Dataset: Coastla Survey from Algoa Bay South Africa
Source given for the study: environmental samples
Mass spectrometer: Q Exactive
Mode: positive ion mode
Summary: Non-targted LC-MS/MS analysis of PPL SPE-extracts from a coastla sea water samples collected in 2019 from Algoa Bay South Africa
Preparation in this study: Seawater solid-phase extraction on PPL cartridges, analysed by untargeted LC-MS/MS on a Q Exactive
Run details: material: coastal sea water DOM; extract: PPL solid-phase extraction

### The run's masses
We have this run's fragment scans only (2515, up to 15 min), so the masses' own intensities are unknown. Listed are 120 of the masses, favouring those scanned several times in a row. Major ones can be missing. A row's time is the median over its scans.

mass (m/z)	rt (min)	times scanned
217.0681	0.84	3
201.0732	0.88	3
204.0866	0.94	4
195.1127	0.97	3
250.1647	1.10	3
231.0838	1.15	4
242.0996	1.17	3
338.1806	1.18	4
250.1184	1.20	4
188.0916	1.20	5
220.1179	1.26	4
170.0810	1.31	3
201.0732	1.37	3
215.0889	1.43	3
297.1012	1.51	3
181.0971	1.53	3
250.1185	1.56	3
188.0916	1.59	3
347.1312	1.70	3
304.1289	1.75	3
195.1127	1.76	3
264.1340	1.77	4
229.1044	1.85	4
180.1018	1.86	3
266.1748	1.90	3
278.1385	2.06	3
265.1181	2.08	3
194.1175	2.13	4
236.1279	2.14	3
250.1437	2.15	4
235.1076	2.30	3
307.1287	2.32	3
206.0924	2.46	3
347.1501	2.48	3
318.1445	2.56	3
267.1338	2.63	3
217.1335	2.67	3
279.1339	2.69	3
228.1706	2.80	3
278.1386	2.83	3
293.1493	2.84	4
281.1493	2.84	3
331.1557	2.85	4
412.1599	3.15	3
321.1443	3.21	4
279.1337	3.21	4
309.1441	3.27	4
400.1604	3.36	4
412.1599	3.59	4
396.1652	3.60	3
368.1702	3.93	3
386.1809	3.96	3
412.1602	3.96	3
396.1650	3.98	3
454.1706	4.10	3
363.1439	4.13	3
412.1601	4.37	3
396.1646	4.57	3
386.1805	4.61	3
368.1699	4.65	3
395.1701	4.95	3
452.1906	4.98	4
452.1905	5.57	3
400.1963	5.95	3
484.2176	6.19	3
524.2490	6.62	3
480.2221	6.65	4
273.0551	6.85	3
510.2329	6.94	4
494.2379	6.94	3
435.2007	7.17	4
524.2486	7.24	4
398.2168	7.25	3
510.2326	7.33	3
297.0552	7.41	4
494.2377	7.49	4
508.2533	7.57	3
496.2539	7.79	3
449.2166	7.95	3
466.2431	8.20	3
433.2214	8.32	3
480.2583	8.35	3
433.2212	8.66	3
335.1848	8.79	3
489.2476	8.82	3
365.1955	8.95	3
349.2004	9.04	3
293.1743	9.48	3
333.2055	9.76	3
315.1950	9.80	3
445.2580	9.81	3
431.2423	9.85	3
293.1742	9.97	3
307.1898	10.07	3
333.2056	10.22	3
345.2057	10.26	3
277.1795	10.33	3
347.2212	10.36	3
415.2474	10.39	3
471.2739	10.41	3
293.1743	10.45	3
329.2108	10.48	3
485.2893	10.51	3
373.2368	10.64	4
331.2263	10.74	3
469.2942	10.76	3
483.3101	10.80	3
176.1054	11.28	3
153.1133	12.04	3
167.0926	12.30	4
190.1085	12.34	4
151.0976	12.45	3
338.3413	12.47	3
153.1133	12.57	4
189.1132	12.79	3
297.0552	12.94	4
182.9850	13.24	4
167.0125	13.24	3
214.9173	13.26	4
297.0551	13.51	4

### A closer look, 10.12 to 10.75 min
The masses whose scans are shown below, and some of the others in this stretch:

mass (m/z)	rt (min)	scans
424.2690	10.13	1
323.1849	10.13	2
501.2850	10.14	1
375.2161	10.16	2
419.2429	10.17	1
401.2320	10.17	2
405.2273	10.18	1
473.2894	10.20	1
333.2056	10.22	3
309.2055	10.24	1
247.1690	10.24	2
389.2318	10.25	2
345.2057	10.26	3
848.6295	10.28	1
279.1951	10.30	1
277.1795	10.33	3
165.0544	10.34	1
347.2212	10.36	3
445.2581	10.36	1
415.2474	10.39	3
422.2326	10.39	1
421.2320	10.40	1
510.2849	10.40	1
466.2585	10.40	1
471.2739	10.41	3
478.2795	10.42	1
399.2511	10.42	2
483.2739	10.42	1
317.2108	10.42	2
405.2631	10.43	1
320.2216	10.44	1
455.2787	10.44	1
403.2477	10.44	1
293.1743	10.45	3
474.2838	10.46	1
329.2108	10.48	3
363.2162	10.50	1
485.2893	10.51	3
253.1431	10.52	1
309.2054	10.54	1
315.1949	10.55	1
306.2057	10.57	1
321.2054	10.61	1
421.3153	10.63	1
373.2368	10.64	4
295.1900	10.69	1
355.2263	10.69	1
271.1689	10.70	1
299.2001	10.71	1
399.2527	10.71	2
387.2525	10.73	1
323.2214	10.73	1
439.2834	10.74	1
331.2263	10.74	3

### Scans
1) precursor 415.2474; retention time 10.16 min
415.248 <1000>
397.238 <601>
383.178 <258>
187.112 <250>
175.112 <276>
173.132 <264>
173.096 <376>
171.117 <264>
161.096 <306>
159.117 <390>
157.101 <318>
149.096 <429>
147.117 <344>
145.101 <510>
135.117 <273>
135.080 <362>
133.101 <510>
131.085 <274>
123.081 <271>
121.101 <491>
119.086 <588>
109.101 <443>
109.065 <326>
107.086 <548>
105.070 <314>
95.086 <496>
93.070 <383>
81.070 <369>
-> The ion is C25H35O5+.
Fragment ions: 415.248 C25H35O5+ (precursor); 397.238 C25H33O4+; 175.112 C12H15O+; 173.132 C13H17+; 171.117 C13H15+; 147.117 C11H15+; 135.117 C10H15+; 131.085 C10H11+; 119.086 C9H11+; 109.101 C8H13+; 109.065 C7H9O+; 107.086 C8H11+; 105.070 C8H9+; 95.086 C7H11+; 93.070 C7H9+; 81.070 C6H9+

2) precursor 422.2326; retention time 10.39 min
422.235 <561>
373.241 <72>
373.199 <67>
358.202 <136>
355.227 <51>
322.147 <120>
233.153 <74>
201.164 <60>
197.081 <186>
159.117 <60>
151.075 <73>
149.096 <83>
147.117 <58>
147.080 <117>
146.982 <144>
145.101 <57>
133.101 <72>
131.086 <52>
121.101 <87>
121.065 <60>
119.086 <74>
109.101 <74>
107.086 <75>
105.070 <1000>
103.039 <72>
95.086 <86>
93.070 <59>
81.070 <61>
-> Candidate ion formulas, none certain: C26H32NO4+ 0.76. Under C26H32NO4+: assigned product ions: 358.202 C21H28NO4+, 355.227 C23H31O3+, 233.153 C15H21O2+, 201.164 C15H21+, 197.081 C10H13O4+, 151.075 C9H11O2+, 147.117 C11H15+, 147.080 C10H11O+, 131.086 C10H11+, 121.065 C8H9O+, 119.086 C9H11+, 109.101 C8H13+, 107.086 C8H11+, 105.070 C8H9+, 103.039 C4H7O3+, 95.086 C7H11+, 93.070 C7H9+, 81.070 C6H9+. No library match.

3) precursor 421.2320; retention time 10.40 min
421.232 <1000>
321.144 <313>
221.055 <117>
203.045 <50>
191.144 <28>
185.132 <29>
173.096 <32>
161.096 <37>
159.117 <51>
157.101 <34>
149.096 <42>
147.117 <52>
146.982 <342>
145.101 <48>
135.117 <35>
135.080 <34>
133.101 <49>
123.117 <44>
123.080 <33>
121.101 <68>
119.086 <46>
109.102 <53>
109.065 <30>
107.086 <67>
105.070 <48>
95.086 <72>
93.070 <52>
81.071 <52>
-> [M+Na]+ of C18H39O7P, probably Tri(butoxyethyl)phosphate, CCCCOCCOP(=O)(OCCOCCCC)OCCOCCCC. Likely class: Organic phosphoric acids and derivatives.
Ranked candidates for C18H39O7P [M+Na]+: Tri(butoxyethyl)phosphate, CCCCOCCOP(=O)(OCCOCCCC)OCCOCCCC (0.78); tris[2-(2-methylpropoxy)ethyl] phosphate, CC(C)COCCOP(=O)(OCCOCC(C)C)OCCOCC(C)C (0.07); something else (0.15)
Fragment ions: 421.232 C18H39NaO7P+ (precursor); 321.144 C12H27NaO6P+; 221.055 C6H15NaO5P+; 203.045 C6H13NaO4P+; 191.144 C13H19O+; 185.132 C14H17+; 147.117 C11H15+; 146.982 C2H5NaO4P+; 135.117 C10H15+; 123.117 C9H15+; 119.086 C9H11+; 109.102 C8H13+; 109.065 C7H9O+; 107.086 C8H11+; 105.070 C8H9+; 95.086 C7H11+; 93.070 C7H9+; 81.071 C6H9+

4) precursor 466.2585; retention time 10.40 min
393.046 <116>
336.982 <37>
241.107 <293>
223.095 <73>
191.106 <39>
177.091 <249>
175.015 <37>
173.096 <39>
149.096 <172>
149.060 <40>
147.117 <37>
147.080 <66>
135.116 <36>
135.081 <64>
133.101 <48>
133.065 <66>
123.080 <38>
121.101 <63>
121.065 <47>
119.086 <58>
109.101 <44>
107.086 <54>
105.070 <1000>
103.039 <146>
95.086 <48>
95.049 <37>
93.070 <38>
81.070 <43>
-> Ion C28H36NO5+, likely [M+NH4]+ of C28H32O5; structure open.
Fragment ions: 177.091 C11H13O2+; 149.060 C9H9O2+; 147.080 C10H11O+; 133.065 C9H9O+; 121.065 C8H9O+; 119.086 C9H11+; 109.101 C8H13+; 107.086 C8H11+; 105.070 C8H9+; 103.039 C4H7O3+; 95.086 C7H11+; 81.070 C6H9+

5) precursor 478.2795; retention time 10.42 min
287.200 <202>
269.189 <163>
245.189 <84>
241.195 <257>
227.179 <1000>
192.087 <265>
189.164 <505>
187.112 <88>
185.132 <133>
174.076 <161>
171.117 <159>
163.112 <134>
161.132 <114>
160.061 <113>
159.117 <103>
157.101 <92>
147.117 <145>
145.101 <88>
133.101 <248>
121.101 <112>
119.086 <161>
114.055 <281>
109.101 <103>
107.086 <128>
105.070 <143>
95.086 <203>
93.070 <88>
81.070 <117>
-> The ion is C26H40NO7+.
Fragment ions: 241.195 C18H25+; 227.179 C17H23+; 192.087 C7H14NO5+; 189.164 C14H21+; 185.132 C14H17+; 174.076 C7H12NO4+; 171.117 C13H15+; 163.112 C11H15O+; 161.132 C12H17+; 160.061 C6H10NO4+; 147.117 C11H15+; 119.086 C9H11+; 114.055 C5H8NO2+; 109.101 C8H13+; 107.086 C8H11+; 105.070 C8H9+; 95.086 C7H11+; 93.070 C7H9+; 81.070 C6H9+

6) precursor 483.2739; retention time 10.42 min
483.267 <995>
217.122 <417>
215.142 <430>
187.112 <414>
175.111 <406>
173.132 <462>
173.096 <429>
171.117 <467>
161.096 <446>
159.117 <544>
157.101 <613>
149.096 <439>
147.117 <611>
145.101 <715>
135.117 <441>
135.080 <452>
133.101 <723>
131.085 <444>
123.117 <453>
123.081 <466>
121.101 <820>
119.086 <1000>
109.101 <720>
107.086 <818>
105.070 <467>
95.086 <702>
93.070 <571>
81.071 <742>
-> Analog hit: 5-[5-(acetyloxymethyl)-1,2,4a-trimethyl-7-oxo-3,4,8,8a-tetrahydro-2H-naphthalen-1-yl]-3-methylpentanoic acid | CC(=O)OCC1=CC(=O)CC2C1(C)CCC(C)C2(C)CCC(C)CC(=O)O | [M+H]+ | delta +104.0262 | +C7H4O. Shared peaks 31, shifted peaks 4. That gives C29H38O6 ([M+H]+). The scaffold is a hypothesis.
Fragment ions: 175.111 C12H15O+; 173.132 C13H17+; 171.117 C13H15+; 147.117 C11H15+; 135.117 C10H15+; 131.085 C10H11+; 123.117 C9H15+; 119.086 C9H11+; 109.101 C8H13+; 107.086 C8H11+; 105.070 C8H9+; 95.086 C7H11+; 93.070 C7H9+; 81.071 C6H9+

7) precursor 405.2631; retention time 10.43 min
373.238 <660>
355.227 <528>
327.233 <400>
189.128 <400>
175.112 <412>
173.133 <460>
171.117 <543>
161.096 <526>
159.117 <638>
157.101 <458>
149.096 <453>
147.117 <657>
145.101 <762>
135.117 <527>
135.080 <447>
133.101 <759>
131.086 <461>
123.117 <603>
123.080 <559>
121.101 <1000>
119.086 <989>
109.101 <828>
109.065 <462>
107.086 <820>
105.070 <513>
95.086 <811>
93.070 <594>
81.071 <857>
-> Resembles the [M+H]+ spectrum of 5-[5-(acetyloxymethyl)-1,2,4a-trimethyl-7-oxo-3,4,8,8a-tetrahydro-2H-naphthalen-1-yl]-3-methylpentanoic acid (CC(=O)OCC1=CC(=O)CC2C1(C)CCC(C)C2(C)CCC(C)CC(=O)O, m/z 379.2479); the precursor differs by +C2H2. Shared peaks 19, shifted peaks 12. Formula C24H36O5, [M+H]+. Treat the relationship as a lead only.
Fragment ions: 327.233 C22H31O2+; 189.128 C13H17O+; 175.112 C12H15O+; 173.133 C13H17+; 171.117 C13H15+; 147.117 C11H15+; 135.117 C10H15+; 131.086 C10H11+; 123.117 C9H15+; 119.086 C9H11+; 109.101 C8H13+; 109.065 C7H9O+; 107.086 C8H11+; 105.070 C8H9+; 95.086 C7H11+; 93.070 C7H9+; 81.071 C6H9+

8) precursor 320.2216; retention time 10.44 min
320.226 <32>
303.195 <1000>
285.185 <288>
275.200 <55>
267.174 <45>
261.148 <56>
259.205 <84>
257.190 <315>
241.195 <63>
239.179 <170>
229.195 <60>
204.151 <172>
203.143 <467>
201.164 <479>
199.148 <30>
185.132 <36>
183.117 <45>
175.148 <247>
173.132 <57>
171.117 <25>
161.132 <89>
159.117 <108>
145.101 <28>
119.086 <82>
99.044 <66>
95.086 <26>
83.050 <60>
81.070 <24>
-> The ion is C19H30NO3+.
Fragment ions: 320.226 C19H30NO3+ (precursor); 303.195 C19H27O3+; 285.185 C19H25O2+; 275.200 C18H27O2+; 261.148 C16H21O3+; 259.205 C18H27O+; 257.190 C18H25O+; 241.195 C18H25+; 239.179 C18H23+; 229.195 C17H25+; 204.151 C14H20O+•; 203.143 C14H19O+; 201.164 C15H21+; 175.148 C13H19+; 173.132 C13H17+; 161.132 C12H17+; 119.086 C9H11+; 99.044 C5H7O2+; 83.050 C5H7O+

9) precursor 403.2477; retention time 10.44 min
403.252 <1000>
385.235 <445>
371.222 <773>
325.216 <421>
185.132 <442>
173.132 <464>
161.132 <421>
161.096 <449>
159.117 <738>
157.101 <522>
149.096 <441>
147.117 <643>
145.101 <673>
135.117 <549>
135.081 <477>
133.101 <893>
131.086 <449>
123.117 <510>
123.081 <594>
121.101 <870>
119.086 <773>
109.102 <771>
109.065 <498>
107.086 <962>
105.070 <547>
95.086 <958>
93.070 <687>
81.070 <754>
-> Ion C24H35O5+; neutral C24H34O5, RDBE 8; structure open.
Fragment ions: 403.252 C24H35O5+ (precursor); 371.222 C23H31O4+; 325.216 C22H29O2+; 185.132 C14H17+; 173.132 C13H17+; 161.132 C12H17+; 147.117 C11H15+; 135.117 C10H15+; 131.086 C10H11+; 123.117 C9H15+; 119.086 C9H11+; 109.102 C8H13+; 109.065 C7H9O+; 107.086 C8H11+; 105.070 C8H9+; 95.086 C7H11+; 93.070 C7H9+; 81.070 C6H9+

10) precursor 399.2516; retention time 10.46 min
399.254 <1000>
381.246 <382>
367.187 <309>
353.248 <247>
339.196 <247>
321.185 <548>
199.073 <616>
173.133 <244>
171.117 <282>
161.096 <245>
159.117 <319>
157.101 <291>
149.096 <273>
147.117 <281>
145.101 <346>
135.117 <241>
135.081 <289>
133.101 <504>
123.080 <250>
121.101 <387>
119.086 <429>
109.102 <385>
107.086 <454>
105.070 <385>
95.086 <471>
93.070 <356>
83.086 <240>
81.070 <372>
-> Comes out with scan 3, and the two masses fit one molecule, C18H39O7P, as [M+Na]+ there and [M+H]+ here. From this scan alone: Best ion formula, uncertain: C25H35O4+.
Fragment ions: 399.254 C25H35O4+ (precursor); 353.248 C24H33O2+; 339.196 C22H27O3+; 321.185 C22H25O2+; 173.133 C13H17+; 171.117 C13H15+; 147.117 C11H15+; 135.117 C10H15+; 119.086 C9H11+; 109.102 C8H13+; 107.086 C8H11+; 105.070 C8H9+; 95.086 C7H11+; 93.070 C7H9+; 83.086 C6H11+; 81.070 C6H9+

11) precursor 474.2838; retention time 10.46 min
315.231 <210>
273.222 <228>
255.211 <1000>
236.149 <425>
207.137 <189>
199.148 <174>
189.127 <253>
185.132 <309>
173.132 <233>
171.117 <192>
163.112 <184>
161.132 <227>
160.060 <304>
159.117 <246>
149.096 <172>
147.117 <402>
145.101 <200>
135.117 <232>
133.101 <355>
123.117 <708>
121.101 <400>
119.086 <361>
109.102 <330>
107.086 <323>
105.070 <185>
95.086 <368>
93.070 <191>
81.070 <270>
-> Best ion formula, uncertain: C27H40NO6+.
Fragment ions: 273.222 C19H29O+; 255.211 C19H27+; 236.149 C10H22NO5+; 199.148 C15H19+; 189.127 C13H17O+; 185.132 C14H17+; 173.132 C13H17+; 171.117 C13H15+; 163.112 C11H15O+; 161.132 C12H17+; 160.060 C6H10NO4+; 147.117 C11H15+; 135.117 C10H15+; 123.117 C9H15+; 119.086 C9H11+; 109.102 C8H13+; 107.086 C8H11+; 105.070 C8H9+; 95.086 C7H11+; 93.070 C7H9+; 81.070 C6H9+

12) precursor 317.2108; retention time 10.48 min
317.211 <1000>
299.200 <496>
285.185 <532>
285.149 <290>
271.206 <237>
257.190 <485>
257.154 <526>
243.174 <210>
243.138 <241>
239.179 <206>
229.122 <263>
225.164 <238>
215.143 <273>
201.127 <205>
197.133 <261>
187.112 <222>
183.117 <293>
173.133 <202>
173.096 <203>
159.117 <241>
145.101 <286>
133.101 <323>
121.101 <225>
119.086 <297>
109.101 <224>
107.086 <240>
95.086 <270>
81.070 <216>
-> The ion is C20H29O3+.
Fragment ions: 317.211 C20H29O3+ (precursor); 299.200 C20H27O2+; 285.185 C19H25O2+; 271.206 C19H27O+; 257.190 C18H25O+; 257.154 C17H21O2+; 243.174 C17H23O+; 243.138 C16H19O2+; 239.179 C18H23+; 229.122 C15H17O2+; 225.164 C17H21+; 215.143 C15H19O+; 201.127 C14H17O+; 197.133 C15H17+; 183.117 C14H15+; 173.133 C13H17+; 119.086 C9H11+; 109.101 C8H13+; 107.086 C8H11+; 95.086 C7H11+; 81.070 C6H9+

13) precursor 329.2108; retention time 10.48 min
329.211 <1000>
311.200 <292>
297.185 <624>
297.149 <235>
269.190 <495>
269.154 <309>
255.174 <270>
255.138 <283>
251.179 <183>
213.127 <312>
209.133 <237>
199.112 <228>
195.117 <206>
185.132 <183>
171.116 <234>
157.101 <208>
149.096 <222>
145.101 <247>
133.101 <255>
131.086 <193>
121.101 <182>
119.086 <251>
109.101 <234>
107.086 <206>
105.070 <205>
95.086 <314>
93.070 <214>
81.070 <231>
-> The ion is C21H29O3+.
Fragment ions: 329.211 C21H29O3+ (precursor); 311.200 C21H27O2+; 297.185 C20H25O2+; 269.190 C19H25O+; 269.154 C18H21O2+; 255.174 C18H23O+; 255.138 C17H19O2+; 213.127 C15H17O+; 209.133 C16H17+; 199.112 C14H15O+; 195.117 C15H15+; 185.132 C14H17+; 171.116 C13H15+; 131.086 C10H11+; 119.086 C9H11+; 109.101 C8H13+; 107.086 C8H11+; 105.070 C8H9+; 95.086 C7H11+; 93.070 C7H9+; 81.070 C6H9+

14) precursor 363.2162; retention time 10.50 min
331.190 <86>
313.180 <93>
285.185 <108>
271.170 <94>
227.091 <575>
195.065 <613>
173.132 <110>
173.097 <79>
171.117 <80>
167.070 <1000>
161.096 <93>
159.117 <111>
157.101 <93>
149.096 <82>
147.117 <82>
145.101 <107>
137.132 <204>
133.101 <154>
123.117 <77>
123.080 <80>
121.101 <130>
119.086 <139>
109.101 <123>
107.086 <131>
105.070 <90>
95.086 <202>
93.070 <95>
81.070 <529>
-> Ion C21H31O5+, likely [M+H]+ of C21H30O5; structure open.
Fragment ions: 331.190 C20H27O4+; 313.180 C20H25O3+; 285.185 C19H25O2+; 271.170 C18H23O2+; 227.091 C11H15O5+; 195.065 C10H11O4+; 173.132 C13H17+; 171.117 C13H15+; 167.070 C9H11O3+; 147.117 C11H15+; 137.132 C10H17+; 123.117 C9H15+; 119.086 C9H11+; 109.101 C8H13+; 107.086 C8H11+; 105.070 C8H9+; 95.086 C7H11+; 93.070 C7H9+; 81.070 C6H9+

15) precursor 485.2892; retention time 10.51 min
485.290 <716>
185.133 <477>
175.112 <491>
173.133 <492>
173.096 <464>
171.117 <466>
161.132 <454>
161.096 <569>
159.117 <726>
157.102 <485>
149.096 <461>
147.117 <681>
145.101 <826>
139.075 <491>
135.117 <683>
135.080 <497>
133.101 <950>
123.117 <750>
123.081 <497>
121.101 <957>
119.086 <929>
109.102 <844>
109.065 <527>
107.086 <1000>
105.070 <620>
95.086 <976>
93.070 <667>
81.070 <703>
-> The ion is C29H41O6+.
Fragment ions: 485.290 C29H41O6+ (precursor); 185.133 C14H17+; 175.112 C12H15O+; 173.133 C13H17+; 171.117 C13H15+; 161.132 C12H17+; 147.117 C11H15+; 139.075 C8H11O2+; 135.117 C10H15+; 123.117 C9H15+; 119.086 C9H11+; 109.102 C8H13+; 109.065 C7H9O+; 107.086 C8H11+; 105.070 C8H9+; 95.086 C7H11+; 93.070 C7H9+; 81.070 C6H9+

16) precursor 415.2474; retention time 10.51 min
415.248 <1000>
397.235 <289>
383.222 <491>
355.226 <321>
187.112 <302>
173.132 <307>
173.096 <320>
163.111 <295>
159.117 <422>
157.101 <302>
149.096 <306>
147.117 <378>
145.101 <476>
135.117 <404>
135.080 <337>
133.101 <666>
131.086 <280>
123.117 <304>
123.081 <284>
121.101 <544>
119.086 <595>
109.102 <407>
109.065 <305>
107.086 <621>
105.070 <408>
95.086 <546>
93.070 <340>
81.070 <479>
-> The ion is C25H35O5+.
Fragment ions: 415.248 C25H35O5+ (precursor); 383.222 C24H31O4+; 355.226 C23H31O3+; 173.132 C13H17+; 163.111 C11H15O+; 147.117 C11H15+; 135.117 C10H15+; 131.086 C10H11+; 123.117 C9H15+; 119.086 C9H11+; 109.102 C8H13+; 109.065 C7H9O+; 107.086 C8H11+; 105.070 C8H9+; 95.086 C7H11+; 93.070 C7H9+; 81.070 C6H9+

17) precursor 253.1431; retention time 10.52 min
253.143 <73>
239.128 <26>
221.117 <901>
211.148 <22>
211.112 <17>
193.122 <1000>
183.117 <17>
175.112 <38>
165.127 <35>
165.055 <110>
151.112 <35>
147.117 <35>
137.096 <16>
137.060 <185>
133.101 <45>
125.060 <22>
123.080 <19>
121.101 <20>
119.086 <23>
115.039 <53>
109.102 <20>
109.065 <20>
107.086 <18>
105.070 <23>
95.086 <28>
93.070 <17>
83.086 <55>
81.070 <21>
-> Ion C14H21O4+, likely [M+H]+ of C14H20O4; structure open.
Ranked candidates for C14H20O4 [M+H]+: COC(=O)CCC(=O)C1=C(C)C(=O)CCC1(C)C (in silico) (0.09); COC(=O)C1(C)CC2C(=O)CC1(C)C(=O)C2(C)C (0.07); something else (0.84)
Fragment ions: 253.143 C14H21O4+ (precursor); 221.117 C13H17O3+; 193.122 C12H17O2+; 165.055 C9H9O3+; 137.060 C8H9O2+; 115.039 C5H7O3+; 83.086 C6H11+

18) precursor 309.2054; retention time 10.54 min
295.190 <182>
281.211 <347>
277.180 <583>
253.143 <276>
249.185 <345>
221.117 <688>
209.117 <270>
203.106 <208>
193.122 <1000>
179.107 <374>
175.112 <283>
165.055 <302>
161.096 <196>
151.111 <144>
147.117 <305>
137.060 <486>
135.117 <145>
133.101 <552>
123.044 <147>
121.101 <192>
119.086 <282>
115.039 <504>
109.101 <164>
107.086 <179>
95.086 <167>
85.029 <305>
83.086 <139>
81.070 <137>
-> Ion C18H29O4+, likely [M+H]+ of C18H28O4; structure open.
Fragment ions: 295.190 C17H27O4+; 281.211 C17H29O3+; 277.180 C17H25O3+; 249.185 C16H25O2+; 193.122 C12H17O2+; 179.107 C11H15O2+; 175.112 C12H15O+; 165.055 C9H9O3+; 151.111 C10H15O+; 147.117 C11H15+; 137.060 C8H9O2+; 135.117 C10H15+; 123.044 C7H7O2+; 119.086 C9H11+; 115.039 C5H7O3+; 109.101 C8H13+; 107.086 C8H11+; 95.086 C7H11+; 85.029 C4H5O2+; 83.086 C6H11+; 81.070 C6H9+

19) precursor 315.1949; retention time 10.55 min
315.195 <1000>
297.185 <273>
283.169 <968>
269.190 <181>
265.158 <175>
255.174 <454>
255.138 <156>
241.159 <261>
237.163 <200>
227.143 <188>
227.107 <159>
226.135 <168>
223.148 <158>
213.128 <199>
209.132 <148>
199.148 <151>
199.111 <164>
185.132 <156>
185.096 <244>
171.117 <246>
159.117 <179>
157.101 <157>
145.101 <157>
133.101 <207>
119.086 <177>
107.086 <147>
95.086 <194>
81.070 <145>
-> The ion is C20H27O3+.
Fragment ions: 315.195 C20H27O3+ (precursor); 297.185 C20H25O2+; 283.169 C19H23O2+; 269.190 C19H25O+; 265.158 C19H21O+; 255.174 C18H23O+; 255.138 C17H19O2+; 241.159 C17H21O+; 237.163 C18H21+; 227.143 C16H19O+; 227.107 C15H15O2+; 226.135 C16H18O+•; 223.148 C17H19+; 213.128 C15H17O+; 209.132 C16H17+; 199.148 C15H19+; 199.111 C14H15O+; 185.132 C14H17+; 185.096 C13H13O+; 171.117 C13H15+; 119.086 C9H11+; 107.086 C8H11+; 95.086 C7H11+; 81.070 C6H9+

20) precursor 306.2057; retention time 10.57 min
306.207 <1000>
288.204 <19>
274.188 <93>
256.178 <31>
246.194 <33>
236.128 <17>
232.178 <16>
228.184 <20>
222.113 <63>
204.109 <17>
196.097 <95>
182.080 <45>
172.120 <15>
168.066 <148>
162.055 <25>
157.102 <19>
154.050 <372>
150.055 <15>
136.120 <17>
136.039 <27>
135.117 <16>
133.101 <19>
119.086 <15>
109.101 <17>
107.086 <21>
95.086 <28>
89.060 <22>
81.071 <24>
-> The ion is C18H28NO3+.
Ranked candidates for C18H27NO3 [M+H]+: C=CC1(C)CC(C)CC(C)C1c1c(OC)ccn(OC)c1=O (0.14); something else (0.86)
Fragment ions: 306.207 C18H28NO3+ (precursor); 236.128 C13H18NO3+; 222.113 C12H16NO3+; 196.097 C10H14NO3+; 168.066 C8H10NO3+; 162.055 C9H8NO2+; 154.050 C7H8NO3+; 150.055 C8H8NO2+; 136.039 C7H6NO2+; 135.117 C10H15+; 119.086 C9H11+; 109.101 C8H13+; 107.086 C8H11+; 95.086 C7H11+; 81.071 C6H9+

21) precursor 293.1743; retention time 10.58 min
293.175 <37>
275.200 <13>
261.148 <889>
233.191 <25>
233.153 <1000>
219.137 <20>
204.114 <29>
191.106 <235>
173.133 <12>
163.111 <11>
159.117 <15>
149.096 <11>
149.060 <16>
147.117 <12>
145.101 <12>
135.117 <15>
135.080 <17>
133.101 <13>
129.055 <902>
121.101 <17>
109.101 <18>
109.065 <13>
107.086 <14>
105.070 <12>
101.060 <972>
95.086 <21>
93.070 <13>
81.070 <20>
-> Ion C17H25O4+, likely [M+H]+ of C17H24O4; structure open.
Ranked candidates for C17H24O4 [M+H]+: COC(=O)CCCC(=O)c1cc(C(C)C)c(OC)cc1C (0.11); methyl 5-(4-ethoxy-2,3,6-trimethylphenyl)-5-oxopentanoate, CCOc1cc(C)c(C(=O)CCCC(=O)OC)c(C)c1C (0.06); something else (0.83)
Fragment ions: 293.175 C17H25O4+ (precursor); 261.148 C16H21O3+; 233.153 C15H21O2+; 191.106 C12H15O2+; 129.055 C6H9O3+; 101.060 C5H9O2+

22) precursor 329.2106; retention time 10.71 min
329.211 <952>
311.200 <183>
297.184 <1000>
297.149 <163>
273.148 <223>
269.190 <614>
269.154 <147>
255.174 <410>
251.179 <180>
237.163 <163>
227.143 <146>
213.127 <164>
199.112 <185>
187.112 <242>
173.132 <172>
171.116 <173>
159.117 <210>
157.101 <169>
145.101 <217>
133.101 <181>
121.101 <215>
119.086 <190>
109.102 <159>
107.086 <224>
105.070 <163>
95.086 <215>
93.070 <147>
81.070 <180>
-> The ion is C21H29O3+.
Fragment ions: 329.211 C21H29O3+ (precursor); 311.200 C21H27O2+; 269.190 C19H25O+; 269.154 C18H21O2+; 255.174 C18H23O+; 251.179 C19H23+; 237.163 C18H21+; 227.143 C16H19O+; 213.127 C15H17O+; 199.112 C14H15O+; 173.132 C13H17+; 171.116 C13H15+; 119.086 C9H11+; 109.102 C8H13+; 107.086 C8H11+; 105.070 C8H9+; 95.086 C7H11+; 93.070 C7H9+; 81.070 C6H9+

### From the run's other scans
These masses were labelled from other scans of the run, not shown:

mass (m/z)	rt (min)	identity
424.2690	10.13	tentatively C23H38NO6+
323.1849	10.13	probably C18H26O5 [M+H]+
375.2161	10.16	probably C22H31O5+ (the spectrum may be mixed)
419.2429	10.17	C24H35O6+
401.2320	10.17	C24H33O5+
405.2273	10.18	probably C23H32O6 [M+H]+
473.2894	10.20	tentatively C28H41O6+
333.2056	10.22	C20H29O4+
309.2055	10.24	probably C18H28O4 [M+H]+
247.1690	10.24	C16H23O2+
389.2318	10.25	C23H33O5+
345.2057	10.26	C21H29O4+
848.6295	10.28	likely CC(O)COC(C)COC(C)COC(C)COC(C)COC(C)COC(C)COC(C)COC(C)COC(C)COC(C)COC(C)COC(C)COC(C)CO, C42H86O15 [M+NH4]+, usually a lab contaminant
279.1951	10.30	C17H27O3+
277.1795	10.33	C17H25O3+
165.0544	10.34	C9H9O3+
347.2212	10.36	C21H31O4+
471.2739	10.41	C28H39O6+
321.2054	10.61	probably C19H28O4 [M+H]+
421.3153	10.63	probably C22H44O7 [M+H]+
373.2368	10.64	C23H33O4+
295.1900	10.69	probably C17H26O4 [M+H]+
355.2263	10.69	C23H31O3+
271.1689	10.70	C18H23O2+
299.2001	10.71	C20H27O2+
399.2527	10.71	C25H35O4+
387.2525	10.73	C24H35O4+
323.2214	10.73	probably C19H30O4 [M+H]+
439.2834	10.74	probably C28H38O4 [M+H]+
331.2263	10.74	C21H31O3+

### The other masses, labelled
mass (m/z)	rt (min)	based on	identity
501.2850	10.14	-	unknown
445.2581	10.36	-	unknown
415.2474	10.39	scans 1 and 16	C25H35O5+
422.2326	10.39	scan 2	unknown
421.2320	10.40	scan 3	likely Tri(butoxyethyl)phosphate, C18H39O7P [M+Na]+, usually a lab contaminant
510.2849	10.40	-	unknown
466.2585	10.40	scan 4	probably C28H32O5 [M+NH4]+
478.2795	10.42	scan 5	C26H40NO7+
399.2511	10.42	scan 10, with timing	tentatively C25H35O4+, though it may just be [M+H]+ of the molecule that gives 421.2320 (likely Tri(butoxyethyl)phosphate), usually a lab contaminant
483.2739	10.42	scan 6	probably C29H38O6 [M+H]+
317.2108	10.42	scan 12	C20H29O3+
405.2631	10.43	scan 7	probably C24H36O5 [M+H]+
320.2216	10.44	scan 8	C19H30NO3+
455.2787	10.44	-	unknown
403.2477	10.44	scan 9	C24H35O5+
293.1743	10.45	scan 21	probably C17H24O4 [M+H]+
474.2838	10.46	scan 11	tentatively C27H40NO6+
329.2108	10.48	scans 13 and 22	C21H29O3+
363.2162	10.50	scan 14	probably C21H30O5 [M+H]+
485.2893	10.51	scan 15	C29H41O6+
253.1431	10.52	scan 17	probably C14H20O4 [M+H]+
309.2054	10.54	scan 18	probably C18H28O4 [M+H]+
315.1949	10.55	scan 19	C20H27O3+
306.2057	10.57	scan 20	C18H28NO3+